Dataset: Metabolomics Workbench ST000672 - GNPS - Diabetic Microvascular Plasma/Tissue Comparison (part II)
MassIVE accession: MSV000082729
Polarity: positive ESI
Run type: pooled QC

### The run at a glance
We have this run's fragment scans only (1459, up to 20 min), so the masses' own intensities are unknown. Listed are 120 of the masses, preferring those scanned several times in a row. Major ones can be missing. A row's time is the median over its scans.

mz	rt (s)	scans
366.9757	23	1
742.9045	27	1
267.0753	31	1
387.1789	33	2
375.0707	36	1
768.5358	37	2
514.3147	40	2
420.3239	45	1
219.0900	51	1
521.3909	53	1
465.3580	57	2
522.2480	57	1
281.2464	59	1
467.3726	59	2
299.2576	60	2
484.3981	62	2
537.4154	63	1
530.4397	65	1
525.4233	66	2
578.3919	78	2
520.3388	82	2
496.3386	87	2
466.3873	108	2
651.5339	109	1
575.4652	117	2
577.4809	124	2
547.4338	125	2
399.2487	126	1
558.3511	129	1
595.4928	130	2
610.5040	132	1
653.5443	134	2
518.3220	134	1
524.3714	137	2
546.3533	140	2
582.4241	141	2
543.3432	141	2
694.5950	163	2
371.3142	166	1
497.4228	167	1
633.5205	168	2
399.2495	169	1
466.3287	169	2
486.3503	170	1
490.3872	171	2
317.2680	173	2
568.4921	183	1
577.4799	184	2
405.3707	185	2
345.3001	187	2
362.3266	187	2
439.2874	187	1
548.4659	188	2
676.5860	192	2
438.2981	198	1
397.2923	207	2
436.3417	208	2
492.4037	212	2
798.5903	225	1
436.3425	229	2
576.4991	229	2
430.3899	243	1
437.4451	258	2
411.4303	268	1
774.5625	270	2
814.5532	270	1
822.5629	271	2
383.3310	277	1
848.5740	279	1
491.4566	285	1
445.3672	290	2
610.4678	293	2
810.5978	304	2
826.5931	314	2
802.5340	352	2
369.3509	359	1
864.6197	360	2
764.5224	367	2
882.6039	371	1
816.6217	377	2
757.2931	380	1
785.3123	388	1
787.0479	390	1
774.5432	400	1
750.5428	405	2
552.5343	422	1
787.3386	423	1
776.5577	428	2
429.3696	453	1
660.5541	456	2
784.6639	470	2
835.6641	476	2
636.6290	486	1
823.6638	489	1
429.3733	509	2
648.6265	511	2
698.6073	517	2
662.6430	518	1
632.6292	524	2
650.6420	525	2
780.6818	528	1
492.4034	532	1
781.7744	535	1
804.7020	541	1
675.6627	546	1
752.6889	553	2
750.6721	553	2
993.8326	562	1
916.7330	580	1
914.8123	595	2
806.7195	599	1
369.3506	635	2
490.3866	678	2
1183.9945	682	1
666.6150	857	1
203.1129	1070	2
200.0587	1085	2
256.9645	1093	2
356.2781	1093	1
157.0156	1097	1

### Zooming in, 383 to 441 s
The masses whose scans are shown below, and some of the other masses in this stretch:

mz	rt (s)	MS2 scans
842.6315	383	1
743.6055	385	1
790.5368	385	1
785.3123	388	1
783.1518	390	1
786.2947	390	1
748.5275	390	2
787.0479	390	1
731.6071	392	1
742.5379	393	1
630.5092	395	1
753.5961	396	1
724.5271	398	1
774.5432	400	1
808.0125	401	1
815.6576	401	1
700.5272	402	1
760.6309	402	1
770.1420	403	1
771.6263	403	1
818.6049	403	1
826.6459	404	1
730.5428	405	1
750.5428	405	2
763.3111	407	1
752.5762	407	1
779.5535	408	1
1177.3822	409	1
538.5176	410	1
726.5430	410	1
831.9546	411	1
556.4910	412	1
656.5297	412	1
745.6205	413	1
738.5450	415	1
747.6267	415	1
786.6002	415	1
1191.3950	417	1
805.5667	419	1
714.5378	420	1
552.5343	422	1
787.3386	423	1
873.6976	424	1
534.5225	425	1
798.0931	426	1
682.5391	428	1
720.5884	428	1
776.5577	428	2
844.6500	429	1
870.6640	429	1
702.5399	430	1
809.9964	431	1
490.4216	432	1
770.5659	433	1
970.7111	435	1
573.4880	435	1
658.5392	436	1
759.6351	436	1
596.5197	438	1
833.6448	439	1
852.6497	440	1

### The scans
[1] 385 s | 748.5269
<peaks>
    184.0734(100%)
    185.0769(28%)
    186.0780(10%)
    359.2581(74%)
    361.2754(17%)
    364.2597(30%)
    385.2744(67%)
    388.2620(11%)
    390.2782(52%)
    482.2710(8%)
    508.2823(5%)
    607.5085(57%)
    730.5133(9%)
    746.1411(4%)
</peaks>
Composition C43H75NO7P+; not identified further. Estimated probability 1.00. Class: Glycerophospholipids.
Annotated peaks: 607.5085 C41H67O3+ loss of C2H8NO4P; 508.2823 C27H43NO6P+; 364.2597 C18H39NO4P+; 361.2754 C23H37O3+; 359.2581 C23H35O3+; 184.0734 C5H15NO4P+

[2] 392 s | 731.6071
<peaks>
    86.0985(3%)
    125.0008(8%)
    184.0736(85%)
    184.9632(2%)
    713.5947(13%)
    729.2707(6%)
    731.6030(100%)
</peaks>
sphingomyelin; SM 36:1;O2; C41H83N2O6P; [M+H]+. Only the total of carbons and double bonds is known.
Annotated peaks: 731.6030 precursor; 713.5947 C41H82N2O5P+ loss of H2O; 184.0736 C5H15NO4P+; 125.0008 C2H6O4P+

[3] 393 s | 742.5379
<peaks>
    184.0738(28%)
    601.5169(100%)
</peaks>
Composition C41H77NO8P+; not identified further. Estimated probability 0.98. Class: Glycerophospholipids.
Annotated peaks: 601.5169 C39H69O4+ loss of C2H8NO4P; 184.0738 C5H15NO4P+

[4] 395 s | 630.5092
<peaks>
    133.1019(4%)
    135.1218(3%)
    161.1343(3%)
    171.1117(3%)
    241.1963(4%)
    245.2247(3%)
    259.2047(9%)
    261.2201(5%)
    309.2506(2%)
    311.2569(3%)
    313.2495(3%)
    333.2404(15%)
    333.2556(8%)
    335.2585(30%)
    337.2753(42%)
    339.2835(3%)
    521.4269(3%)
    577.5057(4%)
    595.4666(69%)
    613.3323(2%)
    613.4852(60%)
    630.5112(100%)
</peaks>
Composition C39H68NO5+; not identified further. Estimated probability 1.00.
Annotated peaks: 630.5112 precursor; 613.4852 C39H65O5+ loss of NH3; 337.2753 C21H37O3+; 335.2585 C21H35O3+; 311.2569 C19H35O3+; 261.2201 C18H29O+; 259.2047 C18H27O+; 241.1963 C18H25+; 133.1019 C10H13+

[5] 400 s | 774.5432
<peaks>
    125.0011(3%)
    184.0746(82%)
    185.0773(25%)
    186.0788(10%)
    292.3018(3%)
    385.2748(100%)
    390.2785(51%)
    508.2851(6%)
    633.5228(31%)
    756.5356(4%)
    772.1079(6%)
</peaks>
Composition C45H77NO7P+; not identified further. Estimated probability 0.99.
Annotated peaks: 508.2851 C27H43NO6P+; 385.2748 C25H37O3+; 184.0746 C5H15NO4P+

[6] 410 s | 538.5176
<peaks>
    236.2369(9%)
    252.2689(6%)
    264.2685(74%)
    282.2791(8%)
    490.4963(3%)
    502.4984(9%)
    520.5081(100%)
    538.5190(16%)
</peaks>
Lipid: Cer 18:1;O2/16:0 (C34H67NO3, [M+H]+). Double-bond positions are not determined.
Annotated peaks: 538.5190 precursor; 520.5081 C34H66NO2+ loss of H2O; 502.4984 C34H64NO+ loss of 2 H2O; 282.2791 C18H36NO+; 264.2685 C18H34N+; 252.2689 C17H34N+; 236.2369 C16H30N+

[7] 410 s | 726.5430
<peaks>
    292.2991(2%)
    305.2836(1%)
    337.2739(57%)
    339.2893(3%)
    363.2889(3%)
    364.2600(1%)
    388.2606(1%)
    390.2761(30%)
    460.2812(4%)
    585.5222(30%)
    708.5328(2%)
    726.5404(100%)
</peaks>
[M+H]+ of PE O-36:4, C41H76NO7P. Estimated probability 0.99.
Annotated peaks: 726.5404 precursor; 585.5222 C39H69O3+ loss of C2H8NO4P; 460.2812 C23H43NO6P+; 390.2761 C20H41NO4P+; 363.2889 C23H39O3+; 339.2893 C21H39O3+; 337.2739 C21H37O3+

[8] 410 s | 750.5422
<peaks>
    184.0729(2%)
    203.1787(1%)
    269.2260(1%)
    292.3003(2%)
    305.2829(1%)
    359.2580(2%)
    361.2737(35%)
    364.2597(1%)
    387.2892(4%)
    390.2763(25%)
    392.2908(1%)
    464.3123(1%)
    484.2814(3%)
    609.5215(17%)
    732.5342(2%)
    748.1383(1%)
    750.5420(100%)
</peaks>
Composition C43H77NO7P+; not identified further. Estimated probability 0.99. Class: Glycerophospholipids.
Annotated peaks: 750.5420 precursor; 732.5342 C43H75NO6P+ loss of H2O; 484.2814 C25H43NO6P+; 392.2908 C20H43NO4P+; 390.2763 C20H41NO4P+; 387.2892 C25H39O3+; 364.2597 C18H39NO4P+; 361.2737 C23H37O3+; 359.2580 C23H35O3+; 292.3003 C20H38N+; 203.1787 C15H23+; 184.0729 C5H15NO4P+

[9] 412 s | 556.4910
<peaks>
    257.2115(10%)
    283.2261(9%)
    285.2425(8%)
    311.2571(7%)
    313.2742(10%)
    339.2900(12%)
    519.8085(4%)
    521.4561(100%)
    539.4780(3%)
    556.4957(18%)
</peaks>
C33H66NO5+; most likely C33H62O5 as [M+NH4]+. No structure assigned. Estimated probability 0.98.
Annotated peaks: 556.4957 precursor; 521.4561 C33H61O4+ loss of H2O + NH3; 339.2900 C21H39O3+; 313.2742 C19H37O3+; 311.2571 C19H35O3+; 285.2425 C17H33O3+; 283.2261 C17H31O3+; 257.2115 C15H29O3+

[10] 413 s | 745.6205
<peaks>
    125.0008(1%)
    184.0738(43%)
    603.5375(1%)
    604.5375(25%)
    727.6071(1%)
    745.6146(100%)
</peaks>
Level 3: SM 37:1;O2 | C42H85N2O6P | [M+H]+. Sum composition; the individual chains are not resolved.
Annotated peaks: 745.6146 precursor; 184.0738 C5H15NO4P+

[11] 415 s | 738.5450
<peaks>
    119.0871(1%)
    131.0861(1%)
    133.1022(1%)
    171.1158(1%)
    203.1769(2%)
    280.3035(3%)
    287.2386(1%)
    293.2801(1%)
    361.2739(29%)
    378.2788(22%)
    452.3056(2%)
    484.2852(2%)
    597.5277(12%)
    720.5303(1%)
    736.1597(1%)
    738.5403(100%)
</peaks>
C42H77NO7P+; most likely C42H76NO7P as [M+H]+. No structure assigned. Estimated probability 0.99. Class: Glycerophospholipids.
Annotated peaks: 738.5403 precursor; 597.5277 C40H69O3+ loss of C2H8NO4P; 484.2852 C25H43NO6P+; 361.2739 C23H37O3+

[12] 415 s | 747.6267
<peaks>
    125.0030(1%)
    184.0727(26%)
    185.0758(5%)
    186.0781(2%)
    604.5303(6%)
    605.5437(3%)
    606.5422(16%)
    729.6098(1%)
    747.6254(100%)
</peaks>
Probably SM 37:1;O2, C42H85N2O6P, as [M+H]+. The selected precursor is its M+2 isotope peak. Estimated probability 0.77.

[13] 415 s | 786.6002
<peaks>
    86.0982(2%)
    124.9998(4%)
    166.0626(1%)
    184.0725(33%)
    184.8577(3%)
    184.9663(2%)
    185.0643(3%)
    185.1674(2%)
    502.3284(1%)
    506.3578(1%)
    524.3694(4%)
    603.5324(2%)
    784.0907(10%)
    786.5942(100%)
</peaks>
phosphatidylcholine; PC 36:2; C44H84NO8P; [M+H]+.
Annotated peaks: 786.5942 precursor; 603.5324 C39H71O4+ loss of C5H14NO4P; 524.3694 C26H55NO7P+; 502.3284 C26H49NO6P+; 184.0725 C5H15NO4P+; 124.9998 C2H6O4P+

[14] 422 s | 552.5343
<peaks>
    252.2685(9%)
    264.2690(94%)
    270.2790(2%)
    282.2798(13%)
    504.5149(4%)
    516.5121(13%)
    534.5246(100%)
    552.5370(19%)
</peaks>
Cer 18:1;O2/17:0, C35H69NO3, [M+H]+; ceramide by its class-specific fragments. Double-bond positions are not determined.
Annotated peaks: 552.5370 precursor; 534.5246 C35H68NO2+ loss of H2O; 516.5121 C35H66NO+ loss of 2 H2O; 282.2798 C18H36NO+; 264.2690 C18H34N+; 252.2685 C17H34N+

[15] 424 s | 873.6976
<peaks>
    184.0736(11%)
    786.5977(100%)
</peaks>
C49H98N2O8P+; most likely C49H94NO8P as [M+NH4]+. No structure assigned. Estimated probability 0.86. Class: Glycerophospholipids.
Annotated peaks: 786.5977 C44H85NO8P+ loss of C5H13N; 184.0736 C5H15NO4P+

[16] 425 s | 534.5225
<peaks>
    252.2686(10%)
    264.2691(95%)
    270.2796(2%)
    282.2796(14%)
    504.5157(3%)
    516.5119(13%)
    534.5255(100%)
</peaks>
Comes out with scan 14, and together they fit one molecule, C35H69NO3, as [M+H]+ there and [M+H-H2O]+ here. The ion is then C35H68NO2+.
Annotated peaks: 534.5255 precursor; 516.5119 C35H66NO+ loss of H2O; 282.2796 C18H36NO+; 264.2691 C18H34N+; 252.2686 C17H34N+

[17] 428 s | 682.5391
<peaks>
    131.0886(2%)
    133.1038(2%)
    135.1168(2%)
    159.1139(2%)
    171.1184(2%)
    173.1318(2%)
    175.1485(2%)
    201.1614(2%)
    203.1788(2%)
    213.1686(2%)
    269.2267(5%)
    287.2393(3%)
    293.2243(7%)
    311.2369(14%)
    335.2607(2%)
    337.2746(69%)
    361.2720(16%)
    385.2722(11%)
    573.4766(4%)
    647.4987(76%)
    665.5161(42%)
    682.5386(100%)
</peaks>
Composition C43H72NO5+; not identified further. Estimated probability 1.00. Class: Glycerolipids.
Annotated peaks: 682.5386 precursor; 665.5161 C43H69O5+ loss of NH3; 385.2722 C25H37O3+; 361.2720 C23H37O3+; 337.2746 C21H37O3+; 311.2369 C22H31O+; 269.2267 C20H29+

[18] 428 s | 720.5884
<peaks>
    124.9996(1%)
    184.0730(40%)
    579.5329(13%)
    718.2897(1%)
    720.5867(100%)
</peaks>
Lipid: PC O-32:0 (C40H82NO7P, [M+H]+).
Annotated peaks: 720.5867 precursor; 579.5329 C37H71O4+; 184.0730 C5H15NO4P+

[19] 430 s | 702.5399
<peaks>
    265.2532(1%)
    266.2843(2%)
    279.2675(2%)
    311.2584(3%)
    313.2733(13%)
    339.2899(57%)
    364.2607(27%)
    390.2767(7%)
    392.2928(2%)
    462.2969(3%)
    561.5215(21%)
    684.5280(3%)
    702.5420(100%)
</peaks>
C39H77NO7P+; most likely C39H76NO7P as [M+H]+. No structure assigned. Estimated probability 1.00.
Annotated peaks: 702.5420 precursor; 561.5215 C37H69O3+ loss of C2H8NO4P; 462.2969 C23H45NO6P+; 390.2767 C20H41NO4P+; 364.2607 C18H39NO4P+; 339.2899 C21H39O3+; 313.2733 C19H37O3+; 311.2584 C19H35O3+; 279.2675 C19H35O+; 266.2843 C18H36N+

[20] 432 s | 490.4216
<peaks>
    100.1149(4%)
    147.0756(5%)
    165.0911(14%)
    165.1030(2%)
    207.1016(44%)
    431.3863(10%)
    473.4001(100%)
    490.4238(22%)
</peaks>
Likely alpha-TOCHOPHERYL ACETATE, CC(=O)Oc1c(C)c(C)c2c(c1C)CCC(C)(CCCC(C)CCCC(C)CCCC(C)C)O2 or a close isomer (C31H52O3, [M+NH4]+). Estimated probability 0.76. Class: Prenol lipids.
Annotated peaks: 490.4238 precursor; 473.4001 C31H53O3+ loss of NH3; 431.3863 C29H51O2+ loss of C2H5NO; 207.1016 C12H15O3+; 165.0911 C10H13O2+

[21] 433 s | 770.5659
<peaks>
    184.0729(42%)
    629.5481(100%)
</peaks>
Composition C43H81NO8P+; not identified further. Estimated probability 1.00. Class: Glycerophospholipids.
Annotated peaks: 629.5481 C41H73O4+ loss of C2H8NO4P; 184.0729 C5H15NO4P+

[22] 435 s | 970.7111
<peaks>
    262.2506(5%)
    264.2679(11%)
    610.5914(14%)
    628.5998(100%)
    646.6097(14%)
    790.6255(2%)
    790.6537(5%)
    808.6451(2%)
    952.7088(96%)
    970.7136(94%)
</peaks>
Tentatively the lipid Hex2Cer 42:3;O2 (C54H99NO13, [M+H]+). Estimated probability 0.58.
Annotated peaks: 970.7136 precursor; 952.7088 C54H98NO12+ loss of H2O; 610.5914 C42H76NO+; 264.2679 C18H34N+

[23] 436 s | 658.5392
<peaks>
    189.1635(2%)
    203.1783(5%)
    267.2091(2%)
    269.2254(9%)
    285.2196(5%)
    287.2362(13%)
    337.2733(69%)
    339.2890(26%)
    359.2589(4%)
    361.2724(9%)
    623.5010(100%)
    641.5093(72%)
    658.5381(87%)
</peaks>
diacylglycerol; DG 38:6; C41H68O5; [M+NH4]+. Sum composition; the individual chains are not resolved.
Annotated peaks: 658.5381 precursor; 623.5010 C41H67O4+ loss of H2O + NH3; 361.2724 C23H37O3+; 359.2589 C23H35O3+; 339.2890 C21H39O3+; 337.2733 C21H37O3+; 287.2362 C20H31O+; 269.2254 C20H29+

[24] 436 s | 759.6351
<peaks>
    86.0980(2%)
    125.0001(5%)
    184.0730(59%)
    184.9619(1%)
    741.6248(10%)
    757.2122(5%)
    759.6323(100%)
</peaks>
Lipid: SM 38:1;O2 (C43H87N2O6P, [M+H]+). Sum composition; the individual chains are not resolved.
Annotated peaks: 759.6323 precursor; 741.6248 C43H86N2O5P+ loss of H2O; 184.0730 C5H15NO4P+; 125.0001 C2H6O4P+

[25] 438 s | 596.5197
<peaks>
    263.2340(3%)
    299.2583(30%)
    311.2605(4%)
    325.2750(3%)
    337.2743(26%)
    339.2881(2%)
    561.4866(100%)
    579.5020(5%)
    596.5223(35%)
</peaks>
[M+NH4]+ of DG 15:0_18:2, C36H66O5 (rule-based lipid annotation).
Annotated peaks: 596.5223 precursor; 579.5020 C36H67O5+ loss of NH3; 561.4866 C36H65O4+ loss of H2O + NH3; 337.2743 C21H37O3+; 299.2583 C18H35O3+

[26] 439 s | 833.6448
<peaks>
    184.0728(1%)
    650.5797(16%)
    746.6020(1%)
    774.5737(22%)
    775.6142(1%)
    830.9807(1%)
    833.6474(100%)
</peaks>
[M+Na]+ of SM 42:3;O2, C47H91N2O6P. Estimated probability 0.96.
Annotated peaks: 833.6474 precursor; 774.5737 C44H82NNaO6P+ loss of C3H9N

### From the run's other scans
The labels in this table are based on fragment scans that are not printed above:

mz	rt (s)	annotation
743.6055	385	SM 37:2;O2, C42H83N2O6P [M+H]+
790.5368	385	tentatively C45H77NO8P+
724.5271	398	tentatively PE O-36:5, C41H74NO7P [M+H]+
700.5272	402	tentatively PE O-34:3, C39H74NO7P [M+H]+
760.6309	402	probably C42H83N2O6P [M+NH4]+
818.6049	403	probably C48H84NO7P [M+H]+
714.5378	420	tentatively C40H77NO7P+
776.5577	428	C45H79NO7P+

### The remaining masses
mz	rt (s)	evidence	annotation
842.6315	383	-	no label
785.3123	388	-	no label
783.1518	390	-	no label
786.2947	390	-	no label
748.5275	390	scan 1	C43H75NO7P+
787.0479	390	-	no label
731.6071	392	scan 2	SM 36:1;O2, C41H83N2O6P [M+H]+
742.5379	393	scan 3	C41H77NO8P+
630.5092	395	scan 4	C39H68NO5+
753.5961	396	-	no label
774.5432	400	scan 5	C45H77NO7P+
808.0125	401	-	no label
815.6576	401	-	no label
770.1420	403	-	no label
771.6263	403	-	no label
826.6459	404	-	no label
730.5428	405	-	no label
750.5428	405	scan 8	C43H77NO7P+
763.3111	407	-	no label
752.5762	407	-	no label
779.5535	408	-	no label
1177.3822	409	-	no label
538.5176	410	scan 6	Cer 18:1;O2/16:0, C34H67NO3 [M+H]+
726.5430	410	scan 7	PE O-36:4, C41H76NO7P [M+H]+
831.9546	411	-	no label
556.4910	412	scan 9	probably C33H62O5 [M+NH4]+
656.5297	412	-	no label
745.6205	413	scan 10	SM 37:1;O2, C42H85N2O6P [M+H]+
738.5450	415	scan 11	probably C42H76NO7P [M+H]+
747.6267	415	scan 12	perhaps an isotope peak of C42H86N2O6P+
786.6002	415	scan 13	PC 36:2, C44H84NO8P [M+H]+
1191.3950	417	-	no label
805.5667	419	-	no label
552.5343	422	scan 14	Cer 18:1;O2/17:0, C35H69NO3 [M+H]+
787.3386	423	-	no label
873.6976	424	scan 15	probably C49H94NO8P [M+NH4]+
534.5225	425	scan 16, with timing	probably [M+H-H2O]+ of the molecule that gives 552.5343 (Cer 18:1;O2/17:0)
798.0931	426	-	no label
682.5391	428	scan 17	C43H72NO5+
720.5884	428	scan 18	PC O-32:0, C40H82NO7P [M+H]+
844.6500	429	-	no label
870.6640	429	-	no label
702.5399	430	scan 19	probably C39H76NO7P [M+H]+
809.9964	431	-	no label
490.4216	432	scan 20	likely alpha-TOCHOPHERYL ACETATE or an isomer, C31H52O3 [M+NH4]+
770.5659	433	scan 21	C43H81NO8P+
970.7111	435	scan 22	tentatively Hex2Cer 42:3;O2, C54H99NO13 [M+H]+
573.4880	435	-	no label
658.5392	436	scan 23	DG 38:6, C41H68O5 [M+NH4]+
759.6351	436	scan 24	SM 38:1;O2, C43H87N2O6P [M+H]+
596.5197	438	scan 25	DG 15:0_18:2, C36H66O5 [M+NH4]+
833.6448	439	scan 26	SM 42:3;O2, C47H91N2O6P [M+Na]+
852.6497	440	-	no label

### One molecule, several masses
- At 422 s, 2 masses probably come from one molecule, Cer 18:1;O2/17:0 (C35H69NO3): 552.5343 [M+H]+ and 534.5225 [M+H-H2O]+.